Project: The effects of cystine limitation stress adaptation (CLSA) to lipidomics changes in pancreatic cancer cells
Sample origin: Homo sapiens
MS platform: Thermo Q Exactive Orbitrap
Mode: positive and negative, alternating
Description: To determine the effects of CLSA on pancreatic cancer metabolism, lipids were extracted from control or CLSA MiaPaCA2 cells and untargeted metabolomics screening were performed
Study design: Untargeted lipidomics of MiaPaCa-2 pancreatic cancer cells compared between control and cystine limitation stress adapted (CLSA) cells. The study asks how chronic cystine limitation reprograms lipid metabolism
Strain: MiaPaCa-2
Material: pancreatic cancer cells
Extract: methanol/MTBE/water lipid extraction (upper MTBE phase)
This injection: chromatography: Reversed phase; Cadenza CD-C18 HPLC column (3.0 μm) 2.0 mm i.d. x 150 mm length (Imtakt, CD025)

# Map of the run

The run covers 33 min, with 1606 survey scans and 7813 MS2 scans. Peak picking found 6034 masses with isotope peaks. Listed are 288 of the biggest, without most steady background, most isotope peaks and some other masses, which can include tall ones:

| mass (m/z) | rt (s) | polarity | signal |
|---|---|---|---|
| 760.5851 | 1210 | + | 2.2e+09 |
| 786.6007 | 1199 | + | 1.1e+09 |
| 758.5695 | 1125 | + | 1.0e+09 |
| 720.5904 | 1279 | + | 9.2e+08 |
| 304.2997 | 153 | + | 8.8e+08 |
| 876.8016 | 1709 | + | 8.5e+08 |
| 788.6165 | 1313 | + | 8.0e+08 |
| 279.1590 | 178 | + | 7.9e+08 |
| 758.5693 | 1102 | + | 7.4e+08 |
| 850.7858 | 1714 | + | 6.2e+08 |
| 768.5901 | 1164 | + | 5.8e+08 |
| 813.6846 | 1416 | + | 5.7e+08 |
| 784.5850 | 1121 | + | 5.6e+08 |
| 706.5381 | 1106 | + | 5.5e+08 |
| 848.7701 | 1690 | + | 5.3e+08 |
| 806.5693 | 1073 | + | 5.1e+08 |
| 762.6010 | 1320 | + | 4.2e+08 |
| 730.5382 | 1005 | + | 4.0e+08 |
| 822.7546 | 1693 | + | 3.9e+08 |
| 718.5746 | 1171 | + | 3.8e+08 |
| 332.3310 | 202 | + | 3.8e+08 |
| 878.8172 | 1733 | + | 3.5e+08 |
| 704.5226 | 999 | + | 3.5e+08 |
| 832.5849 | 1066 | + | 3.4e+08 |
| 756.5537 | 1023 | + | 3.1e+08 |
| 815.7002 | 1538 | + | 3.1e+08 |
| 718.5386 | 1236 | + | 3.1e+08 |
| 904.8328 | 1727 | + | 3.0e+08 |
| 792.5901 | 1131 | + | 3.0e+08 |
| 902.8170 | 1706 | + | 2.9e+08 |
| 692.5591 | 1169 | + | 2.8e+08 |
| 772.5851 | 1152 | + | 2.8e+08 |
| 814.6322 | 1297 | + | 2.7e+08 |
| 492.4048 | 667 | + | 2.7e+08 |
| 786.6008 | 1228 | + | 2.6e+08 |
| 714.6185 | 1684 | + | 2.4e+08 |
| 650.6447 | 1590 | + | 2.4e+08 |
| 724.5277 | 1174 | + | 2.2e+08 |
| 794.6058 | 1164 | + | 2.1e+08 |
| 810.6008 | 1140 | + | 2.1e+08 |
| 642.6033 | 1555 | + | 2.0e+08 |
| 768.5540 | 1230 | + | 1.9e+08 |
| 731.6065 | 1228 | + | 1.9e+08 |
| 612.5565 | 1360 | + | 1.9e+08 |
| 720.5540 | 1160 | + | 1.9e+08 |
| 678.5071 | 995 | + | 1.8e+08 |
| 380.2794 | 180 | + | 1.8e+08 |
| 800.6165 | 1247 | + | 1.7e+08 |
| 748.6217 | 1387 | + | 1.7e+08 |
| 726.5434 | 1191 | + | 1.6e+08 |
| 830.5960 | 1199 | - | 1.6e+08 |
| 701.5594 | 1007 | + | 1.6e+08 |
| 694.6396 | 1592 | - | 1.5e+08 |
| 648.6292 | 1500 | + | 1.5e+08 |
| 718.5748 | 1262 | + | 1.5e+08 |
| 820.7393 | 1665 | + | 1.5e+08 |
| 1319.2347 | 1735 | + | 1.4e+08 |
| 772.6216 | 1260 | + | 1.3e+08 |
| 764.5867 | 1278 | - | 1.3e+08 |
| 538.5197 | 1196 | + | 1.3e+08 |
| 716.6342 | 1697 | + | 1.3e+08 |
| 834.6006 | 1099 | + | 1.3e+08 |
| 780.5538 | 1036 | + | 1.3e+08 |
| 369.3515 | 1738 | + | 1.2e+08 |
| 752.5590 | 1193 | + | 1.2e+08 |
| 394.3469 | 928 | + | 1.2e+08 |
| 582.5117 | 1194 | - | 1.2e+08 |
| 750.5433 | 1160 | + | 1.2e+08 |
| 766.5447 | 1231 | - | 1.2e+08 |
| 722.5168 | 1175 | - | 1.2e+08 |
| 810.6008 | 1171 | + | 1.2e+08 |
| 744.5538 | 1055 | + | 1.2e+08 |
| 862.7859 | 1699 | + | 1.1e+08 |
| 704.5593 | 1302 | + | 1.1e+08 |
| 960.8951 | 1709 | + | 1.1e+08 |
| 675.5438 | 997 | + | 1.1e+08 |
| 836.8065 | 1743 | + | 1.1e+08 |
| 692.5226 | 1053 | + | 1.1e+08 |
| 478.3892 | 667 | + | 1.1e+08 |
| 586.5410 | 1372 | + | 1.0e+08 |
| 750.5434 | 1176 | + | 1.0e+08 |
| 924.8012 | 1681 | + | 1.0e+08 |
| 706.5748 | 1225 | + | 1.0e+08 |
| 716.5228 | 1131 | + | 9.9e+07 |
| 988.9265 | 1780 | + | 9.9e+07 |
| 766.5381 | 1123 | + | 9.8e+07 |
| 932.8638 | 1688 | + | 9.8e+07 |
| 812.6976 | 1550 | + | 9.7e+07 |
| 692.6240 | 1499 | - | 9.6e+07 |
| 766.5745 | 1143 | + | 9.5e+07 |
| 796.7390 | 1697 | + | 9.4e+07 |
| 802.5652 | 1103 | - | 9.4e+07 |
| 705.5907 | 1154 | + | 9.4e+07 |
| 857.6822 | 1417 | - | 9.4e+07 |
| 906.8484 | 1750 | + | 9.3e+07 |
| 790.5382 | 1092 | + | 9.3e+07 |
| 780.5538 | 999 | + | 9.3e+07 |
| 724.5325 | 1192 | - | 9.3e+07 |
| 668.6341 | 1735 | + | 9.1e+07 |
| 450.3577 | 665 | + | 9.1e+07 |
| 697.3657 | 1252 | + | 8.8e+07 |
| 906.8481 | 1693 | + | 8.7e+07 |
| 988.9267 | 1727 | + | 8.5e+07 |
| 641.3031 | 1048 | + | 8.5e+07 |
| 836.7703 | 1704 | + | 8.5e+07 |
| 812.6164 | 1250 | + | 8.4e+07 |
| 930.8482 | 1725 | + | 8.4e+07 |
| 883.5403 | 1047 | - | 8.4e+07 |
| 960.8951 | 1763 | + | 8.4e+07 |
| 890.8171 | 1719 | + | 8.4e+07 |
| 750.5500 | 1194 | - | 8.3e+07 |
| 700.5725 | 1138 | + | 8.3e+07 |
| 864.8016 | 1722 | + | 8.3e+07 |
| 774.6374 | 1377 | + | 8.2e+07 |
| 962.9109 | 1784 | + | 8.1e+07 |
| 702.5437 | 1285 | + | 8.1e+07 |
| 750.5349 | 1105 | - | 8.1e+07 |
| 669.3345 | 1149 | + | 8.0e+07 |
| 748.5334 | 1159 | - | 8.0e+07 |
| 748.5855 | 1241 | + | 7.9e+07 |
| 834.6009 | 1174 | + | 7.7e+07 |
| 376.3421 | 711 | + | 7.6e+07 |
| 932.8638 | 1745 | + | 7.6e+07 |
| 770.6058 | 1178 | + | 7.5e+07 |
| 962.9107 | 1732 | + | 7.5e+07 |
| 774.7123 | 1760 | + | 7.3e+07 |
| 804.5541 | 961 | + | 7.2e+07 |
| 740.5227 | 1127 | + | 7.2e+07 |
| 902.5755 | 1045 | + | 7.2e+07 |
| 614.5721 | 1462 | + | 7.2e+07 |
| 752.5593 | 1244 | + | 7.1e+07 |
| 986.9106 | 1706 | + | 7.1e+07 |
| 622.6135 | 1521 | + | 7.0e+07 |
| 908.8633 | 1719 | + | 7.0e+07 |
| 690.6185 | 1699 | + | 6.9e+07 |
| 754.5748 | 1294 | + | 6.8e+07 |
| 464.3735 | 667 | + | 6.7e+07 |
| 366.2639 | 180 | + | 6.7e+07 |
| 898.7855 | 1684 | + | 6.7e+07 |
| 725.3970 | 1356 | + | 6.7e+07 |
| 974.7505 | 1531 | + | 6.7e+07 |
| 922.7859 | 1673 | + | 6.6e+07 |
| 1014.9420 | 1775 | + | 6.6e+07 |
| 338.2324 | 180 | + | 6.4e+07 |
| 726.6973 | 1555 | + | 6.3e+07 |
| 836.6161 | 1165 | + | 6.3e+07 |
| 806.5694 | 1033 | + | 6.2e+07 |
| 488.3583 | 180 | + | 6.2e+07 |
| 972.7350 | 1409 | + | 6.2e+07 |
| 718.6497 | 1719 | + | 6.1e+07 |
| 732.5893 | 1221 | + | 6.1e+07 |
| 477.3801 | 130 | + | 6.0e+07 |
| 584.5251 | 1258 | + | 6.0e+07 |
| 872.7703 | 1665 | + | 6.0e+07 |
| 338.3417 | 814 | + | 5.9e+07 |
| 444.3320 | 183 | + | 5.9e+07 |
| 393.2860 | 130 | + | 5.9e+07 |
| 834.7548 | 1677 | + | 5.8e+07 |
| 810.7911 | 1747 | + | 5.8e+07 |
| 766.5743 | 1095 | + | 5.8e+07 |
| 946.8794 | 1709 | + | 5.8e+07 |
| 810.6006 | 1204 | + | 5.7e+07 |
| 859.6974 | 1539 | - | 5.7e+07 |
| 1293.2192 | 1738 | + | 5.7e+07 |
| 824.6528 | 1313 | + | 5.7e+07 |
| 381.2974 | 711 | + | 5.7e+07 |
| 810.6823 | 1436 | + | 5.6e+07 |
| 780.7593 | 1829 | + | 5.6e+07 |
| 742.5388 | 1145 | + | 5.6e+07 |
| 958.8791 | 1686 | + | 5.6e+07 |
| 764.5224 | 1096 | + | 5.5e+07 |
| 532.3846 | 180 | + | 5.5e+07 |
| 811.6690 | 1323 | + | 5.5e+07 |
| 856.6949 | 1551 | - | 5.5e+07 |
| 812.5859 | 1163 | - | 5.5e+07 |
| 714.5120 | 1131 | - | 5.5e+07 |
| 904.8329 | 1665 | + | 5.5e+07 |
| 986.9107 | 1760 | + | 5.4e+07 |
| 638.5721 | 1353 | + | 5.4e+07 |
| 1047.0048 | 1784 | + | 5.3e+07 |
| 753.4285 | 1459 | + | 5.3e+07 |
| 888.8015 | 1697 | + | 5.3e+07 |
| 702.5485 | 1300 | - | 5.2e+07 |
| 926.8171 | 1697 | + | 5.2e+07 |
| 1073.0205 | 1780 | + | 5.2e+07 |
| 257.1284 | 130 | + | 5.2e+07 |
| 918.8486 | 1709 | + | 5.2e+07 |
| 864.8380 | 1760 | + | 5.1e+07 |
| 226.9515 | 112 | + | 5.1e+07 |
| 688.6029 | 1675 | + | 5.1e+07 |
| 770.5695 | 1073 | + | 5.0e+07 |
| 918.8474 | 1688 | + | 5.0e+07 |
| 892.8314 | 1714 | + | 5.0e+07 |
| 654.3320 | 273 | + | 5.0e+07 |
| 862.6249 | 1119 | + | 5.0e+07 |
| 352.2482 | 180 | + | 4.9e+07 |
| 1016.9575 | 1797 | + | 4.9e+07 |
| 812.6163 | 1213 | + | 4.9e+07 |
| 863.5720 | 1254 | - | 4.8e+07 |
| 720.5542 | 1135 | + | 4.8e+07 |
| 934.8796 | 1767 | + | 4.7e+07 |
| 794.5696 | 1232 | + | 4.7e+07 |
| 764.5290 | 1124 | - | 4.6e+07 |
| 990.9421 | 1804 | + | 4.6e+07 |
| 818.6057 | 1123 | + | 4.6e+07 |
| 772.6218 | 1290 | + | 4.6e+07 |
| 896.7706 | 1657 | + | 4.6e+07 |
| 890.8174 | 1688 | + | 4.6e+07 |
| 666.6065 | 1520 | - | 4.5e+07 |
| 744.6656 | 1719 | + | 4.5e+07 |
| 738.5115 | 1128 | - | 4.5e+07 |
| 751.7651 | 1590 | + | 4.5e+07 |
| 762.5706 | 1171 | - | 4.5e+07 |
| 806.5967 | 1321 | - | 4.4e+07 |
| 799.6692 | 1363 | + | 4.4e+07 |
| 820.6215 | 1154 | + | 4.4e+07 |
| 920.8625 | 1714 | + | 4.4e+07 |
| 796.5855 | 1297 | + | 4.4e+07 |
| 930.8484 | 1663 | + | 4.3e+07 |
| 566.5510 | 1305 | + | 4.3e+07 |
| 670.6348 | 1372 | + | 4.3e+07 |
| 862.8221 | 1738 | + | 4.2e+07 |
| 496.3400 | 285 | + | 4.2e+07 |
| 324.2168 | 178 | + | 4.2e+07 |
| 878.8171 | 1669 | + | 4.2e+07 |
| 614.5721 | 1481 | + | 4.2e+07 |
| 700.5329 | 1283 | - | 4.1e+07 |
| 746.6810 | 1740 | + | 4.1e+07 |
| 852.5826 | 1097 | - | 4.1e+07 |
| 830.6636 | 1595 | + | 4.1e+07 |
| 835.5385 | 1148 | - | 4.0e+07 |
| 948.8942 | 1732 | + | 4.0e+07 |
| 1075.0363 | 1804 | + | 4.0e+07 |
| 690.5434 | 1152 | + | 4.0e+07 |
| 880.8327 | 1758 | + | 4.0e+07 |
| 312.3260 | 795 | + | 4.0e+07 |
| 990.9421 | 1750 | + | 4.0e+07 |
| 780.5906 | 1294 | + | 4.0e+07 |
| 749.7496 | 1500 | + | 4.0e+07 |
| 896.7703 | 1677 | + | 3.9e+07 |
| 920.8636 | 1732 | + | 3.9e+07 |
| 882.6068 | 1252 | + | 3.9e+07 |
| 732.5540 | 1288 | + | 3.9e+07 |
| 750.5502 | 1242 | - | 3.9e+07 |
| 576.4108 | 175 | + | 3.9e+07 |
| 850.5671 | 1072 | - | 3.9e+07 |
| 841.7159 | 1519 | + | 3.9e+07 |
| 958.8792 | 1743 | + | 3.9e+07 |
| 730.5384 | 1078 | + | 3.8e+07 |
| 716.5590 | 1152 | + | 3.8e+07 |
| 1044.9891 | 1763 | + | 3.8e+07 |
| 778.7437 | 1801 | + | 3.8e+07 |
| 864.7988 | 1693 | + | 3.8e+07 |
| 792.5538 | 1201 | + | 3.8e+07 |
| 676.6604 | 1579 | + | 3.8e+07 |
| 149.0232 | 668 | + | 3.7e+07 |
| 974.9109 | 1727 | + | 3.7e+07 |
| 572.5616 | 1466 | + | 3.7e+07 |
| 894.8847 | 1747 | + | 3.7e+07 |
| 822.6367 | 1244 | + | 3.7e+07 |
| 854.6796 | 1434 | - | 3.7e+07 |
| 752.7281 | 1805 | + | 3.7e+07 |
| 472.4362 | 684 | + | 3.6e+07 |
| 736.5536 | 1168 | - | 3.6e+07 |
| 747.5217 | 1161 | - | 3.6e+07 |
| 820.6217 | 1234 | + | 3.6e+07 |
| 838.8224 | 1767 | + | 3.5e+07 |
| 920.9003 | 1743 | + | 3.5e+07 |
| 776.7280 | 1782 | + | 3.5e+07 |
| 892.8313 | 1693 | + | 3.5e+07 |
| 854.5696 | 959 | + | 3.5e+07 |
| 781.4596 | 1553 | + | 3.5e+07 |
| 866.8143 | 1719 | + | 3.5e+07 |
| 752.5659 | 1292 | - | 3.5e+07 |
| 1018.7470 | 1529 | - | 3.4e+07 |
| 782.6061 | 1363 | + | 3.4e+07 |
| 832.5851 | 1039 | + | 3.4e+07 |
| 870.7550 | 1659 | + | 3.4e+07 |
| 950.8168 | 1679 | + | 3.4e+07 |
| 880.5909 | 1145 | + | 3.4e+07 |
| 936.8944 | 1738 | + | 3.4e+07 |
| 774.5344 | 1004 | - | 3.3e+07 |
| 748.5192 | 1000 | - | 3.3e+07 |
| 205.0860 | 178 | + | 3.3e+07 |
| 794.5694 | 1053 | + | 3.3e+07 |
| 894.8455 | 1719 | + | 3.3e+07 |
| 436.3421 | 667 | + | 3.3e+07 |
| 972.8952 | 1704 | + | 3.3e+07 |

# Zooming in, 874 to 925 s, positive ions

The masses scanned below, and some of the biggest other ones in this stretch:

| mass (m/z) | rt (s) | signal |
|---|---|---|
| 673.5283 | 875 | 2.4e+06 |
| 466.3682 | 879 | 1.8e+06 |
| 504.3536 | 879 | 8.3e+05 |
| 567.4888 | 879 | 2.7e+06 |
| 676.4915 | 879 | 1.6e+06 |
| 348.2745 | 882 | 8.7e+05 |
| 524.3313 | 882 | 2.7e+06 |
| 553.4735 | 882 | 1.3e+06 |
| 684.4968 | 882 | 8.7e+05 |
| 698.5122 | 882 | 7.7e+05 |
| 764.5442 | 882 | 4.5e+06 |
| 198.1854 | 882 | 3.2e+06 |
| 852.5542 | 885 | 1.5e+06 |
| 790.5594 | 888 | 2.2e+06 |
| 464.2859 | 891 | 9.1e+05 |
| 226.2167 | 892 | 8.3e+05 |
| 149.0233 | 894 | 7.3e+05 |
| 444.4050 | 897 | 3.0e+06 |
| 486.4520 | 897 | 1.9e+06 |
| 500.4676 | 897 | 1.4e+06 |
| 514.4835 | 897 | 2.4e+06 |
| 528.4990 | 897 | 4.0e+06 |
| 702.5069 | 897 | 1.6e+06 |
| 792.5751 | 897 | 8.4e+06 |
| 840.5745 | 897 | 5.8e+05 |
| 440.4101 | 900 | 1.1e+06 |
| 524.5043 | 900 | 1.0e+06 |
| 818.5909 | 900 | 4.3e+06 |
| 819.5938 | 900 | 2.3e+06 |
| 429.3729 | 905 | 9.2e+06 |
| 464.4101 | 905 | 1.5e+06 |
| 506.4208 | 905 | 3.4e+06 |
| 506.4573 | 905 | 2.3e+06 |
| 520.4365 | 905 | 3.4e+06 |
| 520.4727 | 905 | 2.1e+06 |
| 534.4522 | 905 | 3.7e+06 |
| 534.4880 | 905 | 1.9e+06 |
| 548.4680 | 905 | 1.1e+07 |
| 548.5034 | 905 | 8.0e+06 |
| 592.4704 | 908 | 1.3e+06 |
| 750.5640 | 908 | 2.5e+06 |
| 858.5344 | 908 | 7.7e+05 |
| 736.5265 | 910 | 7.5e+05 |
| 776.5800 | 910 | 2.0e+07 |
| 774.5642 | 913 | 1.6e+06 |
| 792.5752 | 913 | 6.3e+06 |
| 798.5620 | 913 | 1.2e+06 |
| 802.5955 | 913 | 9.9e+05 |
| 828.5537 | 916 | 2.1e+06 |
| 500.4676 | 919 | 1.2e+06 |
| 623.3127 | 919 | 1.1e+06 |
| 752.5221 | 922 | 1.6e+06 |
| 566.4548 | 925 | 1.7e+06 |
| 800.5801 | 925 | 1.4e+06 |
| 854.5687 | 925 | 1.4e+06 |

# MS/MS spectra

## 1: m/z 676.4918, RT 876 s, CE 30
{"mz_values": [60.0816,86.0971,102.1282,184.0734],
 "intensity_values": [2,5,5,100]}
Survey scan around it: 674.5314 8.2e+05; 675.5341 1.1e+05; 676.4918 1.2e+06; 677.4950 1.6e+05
Fragments are those of a phosphatidylcholine. Mass fits PC 28:1, C36H70NO8P, as [M+H]+. Only the total of carbons and double bonds is known.
Fragment ions:
86.0971: C5H12N+
102.1282: C6H16N+
184.0734: C5H15NO4P+

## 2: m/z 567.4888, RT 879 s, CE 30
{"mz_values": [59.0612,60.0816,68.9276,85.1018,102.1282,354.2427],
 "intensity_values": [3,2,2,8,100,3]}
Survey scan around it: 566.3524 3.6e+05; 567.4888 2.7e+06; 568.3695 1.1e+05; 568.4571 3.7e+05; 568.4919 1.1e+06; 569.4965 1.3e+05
Formula C37H62N2O2 ([M+H]+), rings plus double bonds: 8. No structure assigned.
Fragment ions:
85.1018: C6H13+
102.1282: C6H16N+

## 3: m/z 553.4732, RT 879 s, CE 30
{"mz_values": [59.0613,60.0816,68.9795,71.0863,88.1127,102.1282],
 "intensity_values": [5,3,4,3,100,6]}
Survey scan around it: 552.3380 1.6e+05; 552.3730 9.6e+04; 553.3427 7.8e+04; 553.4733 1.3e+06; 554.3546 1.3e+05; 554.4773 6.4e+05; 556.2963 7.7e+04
Level 4: C36H60N2O2 | [M+H]+.
Fragment ions:
59.0613: C2H7N2+
88.1127: C5H14N+
102.1282: C6H16N+

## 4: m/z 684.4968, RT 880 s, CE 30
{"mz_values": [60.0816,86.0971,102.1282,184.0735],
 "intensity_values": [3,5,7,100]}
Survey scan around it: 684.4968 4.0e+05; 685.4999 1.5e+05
Tentatively the lipid LPC 30:4 (C38H70NO7P, [M+H]+). Estimated probability 0.61.
Fragment ions:
86.0971: C5H12N+
102.1282: C6H16N+
184.0735: C5H15NO4P+

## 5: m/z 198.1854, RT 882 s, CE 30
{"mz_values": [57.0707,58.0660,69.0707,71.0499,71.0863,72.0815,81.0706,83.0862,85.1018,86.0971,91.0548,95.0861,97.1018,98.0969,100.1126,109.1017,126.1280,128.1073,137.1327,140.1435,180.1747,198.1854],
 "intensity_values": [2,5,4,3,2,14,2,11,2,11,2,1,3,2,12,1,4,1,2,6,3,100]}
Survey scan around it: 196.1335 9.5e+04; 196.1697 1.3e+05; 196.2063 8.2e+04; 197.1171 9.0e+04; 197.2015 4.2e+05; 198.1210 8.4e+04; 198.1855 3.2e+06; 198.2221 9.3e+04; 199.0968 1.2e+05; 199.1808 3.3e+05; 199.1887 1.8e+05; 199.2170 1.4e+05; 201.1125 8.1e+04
C12H24NO+; most likely C12H23NO as [M+H]+. No structure assigned. Estimated probability 0.87.
Fragment ions:
57.0707: C4H9+
58.0660: C3H8N+
69.0707: C5H9+
71.0499: C4H7O+
71.0863: C5H11+
72.0815: C4H10N+
81.0706: C6H9+
83.0862: C6H11+
85.1018: C6H13+
86.0971: C5H12N+
91.0548: C7H7+
95.0861: C7H11+
97.1018: C7H13+
98.0969: C6H12N+
100.1126: C6H14N+ loss of C6H10O
109.1017: C8H13+ loss of C4H11NO
126.1280: C8H16N+ loss of C4H8O
128.1073: C7H14NO+ loss of C5H10
137.1327: C10H17+ loss of C2H7NO
140.1435: C9H18N+ loss of C3H6O
180.1747: C12H22N+ loss of H2O
198.1854: precursor

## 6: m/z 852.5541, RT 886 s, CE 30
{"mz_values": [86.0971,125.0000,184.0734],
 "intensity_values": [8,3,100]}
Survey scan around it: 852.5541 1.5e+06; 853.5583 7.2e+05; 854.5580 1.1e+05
[M+H]+ of PC 42:11, C50H78NO8P (rule-based lipid annotation).
Fragment ions:
86.0971: C5H12N+
184.0734: C5H15NO4P+

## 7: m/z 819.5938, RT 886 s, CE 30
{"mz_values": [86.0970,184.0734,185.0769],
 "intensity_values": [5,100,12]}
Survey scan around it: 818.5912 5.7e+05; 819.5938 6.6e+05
Tentatively the lipid PC 36:2;O2 (C44H84NO10P, [M+H]+). The selected precursor is its M+1 isotope peak. Estimated probability 0.66.

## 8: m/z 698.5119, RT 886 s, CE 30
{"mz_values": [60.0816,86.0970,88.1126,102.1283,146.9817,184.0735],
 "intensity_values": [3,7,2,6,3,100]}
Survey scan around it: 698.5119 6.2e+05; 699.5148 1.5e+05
Best ion formula, uncertain: C39H73NO7P+. Estimated probability 0.88. Likely class: Glycerophospholipids.
Fragment ions:
86.0970: C5H12N+
102.1283: C6H16N+
184.0735: C5H15NO4P+

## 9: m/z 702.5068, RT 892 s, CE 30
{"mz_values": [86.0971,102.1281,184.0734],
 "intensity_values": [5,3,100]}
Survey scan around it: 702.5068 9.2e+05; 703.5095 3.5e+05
phosphatidylcholine; PC 30:2; C38H72NO8P; [M+H]+. Sum composition; the individual chains are not resolved.
Fragment ions:
86.0971: C5H12N+
184.0734: C5H15NO4P+

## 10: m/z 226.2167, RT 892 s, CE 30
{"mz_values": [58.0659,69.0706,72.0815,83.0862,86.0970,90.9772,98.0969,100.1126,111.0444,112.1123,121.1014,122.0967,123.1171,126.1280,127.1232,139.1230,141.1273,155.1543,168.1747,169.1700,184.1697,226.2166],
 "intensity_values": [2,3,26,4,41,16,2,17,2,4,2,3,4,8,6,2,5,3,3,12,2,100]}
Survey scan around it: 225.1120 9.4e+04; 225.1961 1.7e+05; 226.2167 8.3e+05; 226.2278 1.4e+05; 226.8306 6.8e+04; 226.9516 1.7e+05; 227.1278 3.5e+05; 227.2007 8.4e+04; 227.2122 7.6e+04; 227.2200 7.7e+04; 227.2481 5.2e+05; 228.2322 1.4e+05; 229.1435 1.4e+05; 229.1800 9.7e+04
The ion is C14H28NO+. Estimated probability 0.99.
Fragment ions:
58.0659: C3H8N+
69.0706: C5H9+
72.0815: C4H10N+
83.0862: C6H11+
86.0970: C5H12N+
98.0969: C6H12N+
100.1126: C6H14N+
112.1123: C7H14N+
121.1014: C9H13+
122.0967: C8H12N+
123.1171: C9H15+
126.1280: C8H16N+
141.1273: C9H17O+ loss of C5H11N
168.1747: C11H22N+ loss of C3H6O
184.1697: C11H22NO+ loss of C3H6
226.2166: precursor

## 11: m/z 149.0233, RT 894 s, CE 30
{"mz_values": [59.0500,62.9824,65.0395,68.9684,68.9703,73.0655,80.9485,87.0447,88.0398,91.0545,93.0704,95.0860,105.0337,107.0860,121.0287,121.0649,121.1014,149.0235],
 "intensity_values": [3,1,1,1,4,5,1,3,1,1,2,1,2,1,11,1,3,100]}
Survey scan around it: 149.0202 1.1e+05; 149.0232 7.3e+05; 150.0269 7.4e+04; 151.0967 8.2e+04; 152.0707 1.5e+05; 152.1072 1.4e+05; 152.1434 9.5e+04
Best ion formula, uncertain: C8H5O3+.

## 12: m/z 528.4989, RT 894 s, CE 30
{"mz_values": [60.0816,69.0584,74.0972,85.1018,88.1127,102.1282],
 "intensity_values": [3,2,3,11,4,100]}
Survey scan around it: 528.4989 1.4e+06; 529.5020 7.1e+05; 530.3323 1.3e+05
Best ion formula, uncertain: C32H66NO4+. Estimated probability 0.66. Likely class: Fatty Acyls.
Fragment ions:
85.1018: C6H13+

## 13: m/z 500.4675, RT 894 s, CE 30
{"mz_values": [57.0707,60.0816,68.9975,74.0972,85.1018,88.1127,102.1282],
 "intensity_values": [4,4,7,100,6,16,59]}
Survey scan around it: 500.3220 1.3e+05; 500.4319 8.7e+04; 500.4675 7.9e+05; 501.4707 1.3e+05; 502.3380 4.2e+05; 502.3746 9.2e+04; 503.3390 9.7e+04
The ion is best explained as C30H62NO4+.
Fragment ions:
57.0707: C4H9+
60.0816: C3H10N+
68.9975: C3HO2+
74.0972: C4H12N+
85.1018: C6H13+
88.1127: C5H14N+
102.1282: C6H16N+

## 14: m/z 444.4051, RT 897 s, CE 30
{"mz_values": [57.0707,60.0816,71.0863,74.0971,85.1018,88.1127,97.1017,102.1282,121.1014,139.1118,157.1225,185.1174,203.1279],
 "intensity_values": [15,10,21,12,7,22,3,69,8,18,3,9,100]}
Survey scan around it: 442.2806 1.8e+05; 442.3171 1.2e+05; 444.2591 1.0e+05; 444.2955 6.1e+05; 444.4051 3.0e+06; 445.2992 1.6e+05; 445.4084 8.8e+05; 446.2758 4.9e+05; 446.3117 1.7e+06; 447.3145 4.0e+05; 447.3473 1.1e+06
The ion is C26H54NO4+. Estimated probability 0.99. Likely class: Fatty Acyls.
Fragment ions:
57.0707: C4H9+
71.0863: C5H11+
85.1018: C6H13+
121.1014: C9H13+
139.1118: C9H15O+
185.1174: C10H17O3+
203.1279: C10H19O4+

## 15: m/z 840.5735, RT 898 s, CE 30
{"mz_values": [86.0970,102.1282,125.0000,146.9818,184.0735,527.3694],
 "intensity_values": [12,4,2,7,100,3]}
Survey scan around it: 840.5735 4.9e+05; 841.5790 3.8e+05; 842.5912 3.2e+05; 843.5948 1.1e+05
Best ion formula, uncertain: C44H84NNaO10P+. Another ion of the same compound would help confirm this. Estimated probability 0.71.
Fragment ions:
86.0970: C5H12N+
102.1282: C6H16N+
146.9818: C2H5NaO4P+

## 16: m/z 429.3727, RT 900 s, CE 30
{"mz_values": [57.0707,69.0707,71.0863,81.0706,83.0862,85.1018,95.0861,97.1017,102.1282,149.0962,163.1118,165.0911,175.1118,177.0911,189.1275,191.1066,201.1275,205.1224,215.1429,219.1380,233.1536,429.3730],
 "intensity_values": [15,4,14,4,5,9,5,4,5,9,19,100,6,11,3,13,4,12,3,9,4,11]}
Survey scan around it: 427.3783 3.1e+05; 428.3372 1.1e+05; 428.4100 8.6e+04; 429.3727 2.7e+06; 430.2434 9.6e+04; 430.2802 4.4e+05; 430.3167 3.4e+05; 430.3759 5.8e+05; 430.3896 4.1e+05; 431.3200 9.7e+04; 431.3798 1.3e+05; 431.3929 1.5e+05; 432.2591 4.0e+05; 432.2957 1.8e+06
The ion is C29H49O2+. Estimated probability 0.99. Likely class: Prenol lipids.
Fragment ions:
57.0707: C4H9+
71.0863: C5H11+
81.0706: C6H9+
83.0862: C6H11+
85.1018: C6H13+
95.0861: C7H11+
149.0962: C10H13O+
163.1118: C11H15O+
165.0911: C10H13O2+
175.1118: C12H15O+
177.0911: C11H13O2+
191.1066: C12H15O2+
205.1224: C13H17O2+
219.1380: C14H19O2+
233.1536: C15H21O2+
429.3730: precursor

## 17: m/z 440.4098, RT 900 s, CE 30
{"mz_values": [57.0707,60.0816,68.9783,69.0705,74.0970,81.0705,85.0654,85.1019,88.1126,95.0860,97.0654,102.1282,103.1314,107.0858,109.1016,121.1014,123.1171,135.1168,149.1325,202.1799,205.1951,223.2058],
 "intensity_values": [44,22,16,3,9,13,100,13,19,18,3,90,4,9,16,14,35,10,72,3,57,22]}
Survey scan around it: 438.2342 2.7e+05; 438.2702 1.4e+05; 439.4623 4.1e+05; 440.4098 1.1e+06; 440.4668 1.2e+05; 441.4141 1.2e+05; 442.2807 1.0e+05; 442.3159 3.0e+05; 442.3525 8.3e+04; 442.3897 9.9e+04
Best ion formula, uncertain: C27H54NO3+. Estimated probability 0.56.
Fragment ions:
57.0707: C4H9+
60.0816: C3H10N+
74.0970: C4H12N+
81.0705: C6H9+
85.0654: C5H9O+
85.1019: C6H13+
88.1126: C5H14N+
95.0860: C7H11+
102.1282: C6H16N+
107.0858: C8H11+
109.1016: C8H13+
121.1014: C9H13+
123.1171: C9H15+
135.1168: C10H15+
149.1325: C11H17+
205.1951: C15H25+
223.2058: C15H27O+

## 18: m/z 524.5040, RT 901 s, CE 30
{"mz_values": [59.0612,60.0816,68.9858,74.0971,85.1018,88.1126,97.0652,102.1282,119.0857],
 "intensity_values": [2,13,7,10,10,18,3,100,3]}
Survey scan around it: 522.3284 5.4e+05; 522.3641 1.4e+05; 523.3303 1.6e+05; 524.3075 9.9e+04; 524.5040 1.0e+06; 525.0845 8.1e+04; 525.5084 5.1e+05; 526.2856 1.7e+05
Level 4: C33H65NO3 | [M+H]+.
Fragment ions:
60.0816: C3H10N+
74.0971: C4H12N+
85.1018: C6H13+
88.1126: C5H14N+
102.1282: C6H16N+

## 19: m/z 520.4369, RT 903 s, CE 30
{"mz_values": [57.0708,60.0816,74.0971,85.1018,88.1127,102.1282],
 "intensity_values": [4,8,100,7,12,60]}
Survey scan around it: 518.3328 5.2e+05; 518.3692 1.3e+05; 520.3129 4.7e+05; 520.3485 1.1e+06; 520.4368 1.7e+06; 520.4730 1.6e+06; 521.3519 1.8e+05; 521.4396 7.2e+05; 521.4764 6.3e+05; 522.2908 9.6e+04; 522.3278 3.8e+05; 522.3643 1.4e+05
Best ion formula, uncertain: C32H58NO4+. Estimated probability 0.65. The spectrum may be mixed.
Fragment ions:
57.0708: C4H9+
85.1018: C6H13+

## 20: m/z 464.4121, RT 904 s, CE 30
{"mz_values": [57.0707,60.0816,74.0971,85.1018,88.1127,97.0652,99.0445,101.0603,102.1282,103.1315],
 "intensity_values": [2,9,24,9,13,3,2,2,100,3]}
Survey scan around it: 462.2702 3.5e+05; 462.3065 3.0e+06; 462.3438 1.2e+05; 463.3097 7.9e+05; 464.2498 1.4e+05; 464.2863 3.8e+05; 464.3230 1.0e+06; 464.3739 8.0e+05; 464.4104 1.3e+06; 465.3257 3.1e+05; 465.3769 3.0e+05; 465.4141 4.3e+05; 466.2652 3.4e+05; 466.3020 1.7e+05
Low-mass fragments fit 102.1282 C6H16N+, 88.1127 C5H14N+, 85.1018 C6H13+, 74.0971 C4H12N+. No formula scored well. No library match. The spectrum may be mixed.

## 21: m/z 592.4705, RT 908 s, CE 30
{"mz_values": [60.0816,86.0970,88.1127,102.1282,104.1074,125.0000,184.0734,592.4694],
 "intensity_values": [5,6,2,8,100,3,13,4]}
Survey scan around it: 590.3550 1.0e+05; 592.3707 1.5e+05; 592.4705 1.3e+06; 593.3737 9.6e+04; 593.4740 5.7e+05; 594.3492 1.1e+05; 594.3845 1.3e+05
[M+H]+ of LPC O-24:1, C32H66NO6P. Estimated probability 0.95.
Fragment ions:
60.0816: C3H10N+
86.0970: C5H12N+
102.1282: C6H16N+
104.1074: C5H14NO+
184.0734: C5H15NO4P+
592.4694: precursor

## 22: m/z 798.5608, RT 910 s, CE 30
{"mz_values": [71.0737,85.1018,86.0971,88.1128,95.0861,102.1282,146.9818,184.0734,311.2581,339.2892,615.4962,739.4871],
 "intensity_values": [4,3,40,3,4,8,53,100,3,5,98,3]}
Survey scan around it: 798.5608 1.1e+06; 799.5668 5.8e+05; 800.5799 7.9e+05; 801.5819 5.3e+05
The ion is C42H82NNaO9P+. Estimated probability 0.93. Likely class: Glycerophospholipids. Another ion of the same compound would help confirm this.
Fragment ions:
86.0971: C5H12N+
95.0861: C7H11+
102.1282: C6H16N+
146.9818: C2H5NaO4P+
339.2892: C21H39O3+
615.4962: C37H68NaO5+

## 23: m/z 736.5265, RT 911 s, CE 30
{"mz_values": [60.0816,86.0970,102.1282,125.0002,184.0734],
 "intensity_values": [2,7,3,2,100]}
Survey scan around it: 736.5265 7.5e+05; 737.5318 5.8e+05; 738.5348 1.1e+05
[M+H]+ of PC O-34:6, C42H74NO7P (rule-based lipid annotation). Sum composition; the individual chains are not resolved.
Fragment ions:
86.0970: C5H12N+
184.0734: C5H15NO4P+

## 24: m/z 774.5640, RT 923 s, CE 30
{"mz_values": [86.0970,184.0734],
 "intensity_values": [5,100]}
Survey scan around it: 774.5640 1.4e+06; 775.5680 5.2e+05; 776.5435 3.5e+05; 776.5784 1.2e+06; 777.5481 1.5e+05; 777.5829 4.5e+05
Likely the lipid PC 34:2;O (C42H80NO9P, [M+H]+). Estimated probability 0.86.
Fragment ions:
86.0970: C5H12N+
184.0734: C5H15NO4P+

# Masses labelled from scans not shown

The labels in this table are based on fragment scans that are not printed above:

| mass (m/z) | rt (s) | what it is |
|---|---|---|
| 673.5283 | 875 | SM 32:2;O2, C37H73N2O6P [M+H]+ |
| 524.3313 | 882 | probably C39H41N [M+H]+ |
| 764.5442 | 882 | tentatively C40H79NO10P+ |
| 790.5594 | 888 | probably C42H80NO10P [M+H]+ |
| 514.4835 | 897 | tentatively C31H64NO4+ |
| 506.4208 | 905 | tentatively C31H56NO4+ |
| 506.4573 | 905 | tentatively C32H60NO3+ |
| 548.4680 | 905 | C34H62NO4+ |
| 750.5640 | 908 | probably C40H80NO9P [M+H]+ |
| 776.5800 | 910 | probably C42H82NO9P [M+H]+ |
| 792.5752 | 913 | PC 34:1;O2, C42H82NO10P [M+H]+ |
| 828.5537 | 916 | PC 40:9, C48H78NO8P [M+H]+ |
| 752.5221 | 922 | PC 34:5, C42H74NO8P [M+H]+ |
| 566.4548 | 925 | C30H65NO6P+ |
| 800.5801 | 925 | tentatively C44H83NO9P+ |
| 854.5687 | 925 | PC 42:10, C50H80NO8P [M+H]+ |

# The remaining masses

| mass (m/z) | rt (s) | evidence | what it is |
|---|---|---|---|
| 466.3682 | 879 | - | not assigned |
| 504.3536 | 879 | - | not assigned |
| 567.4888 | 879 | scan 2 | probably C37H62N2O2 [M+H]+ |
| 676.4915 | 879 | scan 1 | PC 28:1, C36H70NO8P [M+H]+ |
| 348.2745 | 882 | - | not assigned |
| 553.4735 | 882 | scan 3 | probably C36H60N2O2 [M+H]+ |
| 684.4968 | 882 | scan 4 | tentatively LPC 30:4, C38H70NO7P [M+H]+ |
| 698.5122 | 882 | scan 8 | tentatively C39H73NO7P+ |
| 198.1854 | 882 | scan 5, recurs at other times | probably C12H23NO [M+H]+ (perhaps background, or a peak's tail) |
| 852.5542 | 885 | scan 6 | PC 42:11, C50H78NO8P [M+H]+ |
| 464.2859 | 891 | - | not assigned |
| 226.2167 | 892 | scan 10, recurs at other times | C14H28NO+ (perhaps background, or a peak's tail) |
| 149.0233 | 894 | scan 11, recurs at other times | tentatively C8H5O3+ (perhaps background, or a peak's tail) |
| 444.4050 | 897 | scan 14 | C26H54NO4+ |
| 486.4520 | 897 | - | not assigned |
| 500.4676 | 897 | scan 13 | C30H62NO4+ |
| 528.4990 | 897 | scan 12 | tentatively C32H66NO4+ |
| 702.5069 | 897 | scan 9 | PC 30:2, C38H72NO8P [M+H]+ |
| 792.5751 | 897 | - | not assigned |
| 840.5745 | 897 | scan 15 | tentatively C44H84NNaO10P+ |
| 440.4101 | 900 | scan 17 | tentatively C27H54NO3+ |
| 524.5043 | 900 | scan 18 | probably C33H65NO3 [M+H]+ |
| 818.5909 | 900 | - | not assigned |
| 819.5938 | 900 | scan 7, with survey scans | probably an isotope peak of 818.5909 |
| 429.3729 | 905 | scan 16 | C29H49O2+ |
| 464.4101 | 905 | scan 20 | not assigned |
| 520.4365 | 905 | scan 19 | tentatively C32H58NO4+ (the spectrum may be mixed) |
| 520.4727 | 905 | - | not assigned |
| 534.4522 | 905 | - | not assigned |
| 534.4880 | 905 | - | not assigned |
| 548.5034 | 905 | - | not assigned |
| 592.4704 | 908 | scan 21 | LPC O-24:1, C32H66NO6P [M+H]+ |
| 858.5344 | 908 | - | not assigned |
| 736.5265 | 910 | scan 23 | PC O-34:6, C42H74NO7P [M+H]+ |
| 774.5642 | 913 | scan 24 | likely PC 34:2;O, C42H80NO9P [M+H]+ |
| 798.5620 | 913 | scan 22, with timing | probably [M+Na]+ of the molecule that gives 776.5800 (C42H82NO9P) |
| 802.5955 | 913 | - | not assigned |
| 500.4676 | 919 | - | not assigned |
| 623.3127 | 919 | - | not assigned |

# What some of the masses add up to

- At 910 s, 2 masses probably come from one molecule, C42H82NO9P: 776.5800 [M+H]+ and 798.5620 [M+Na]+.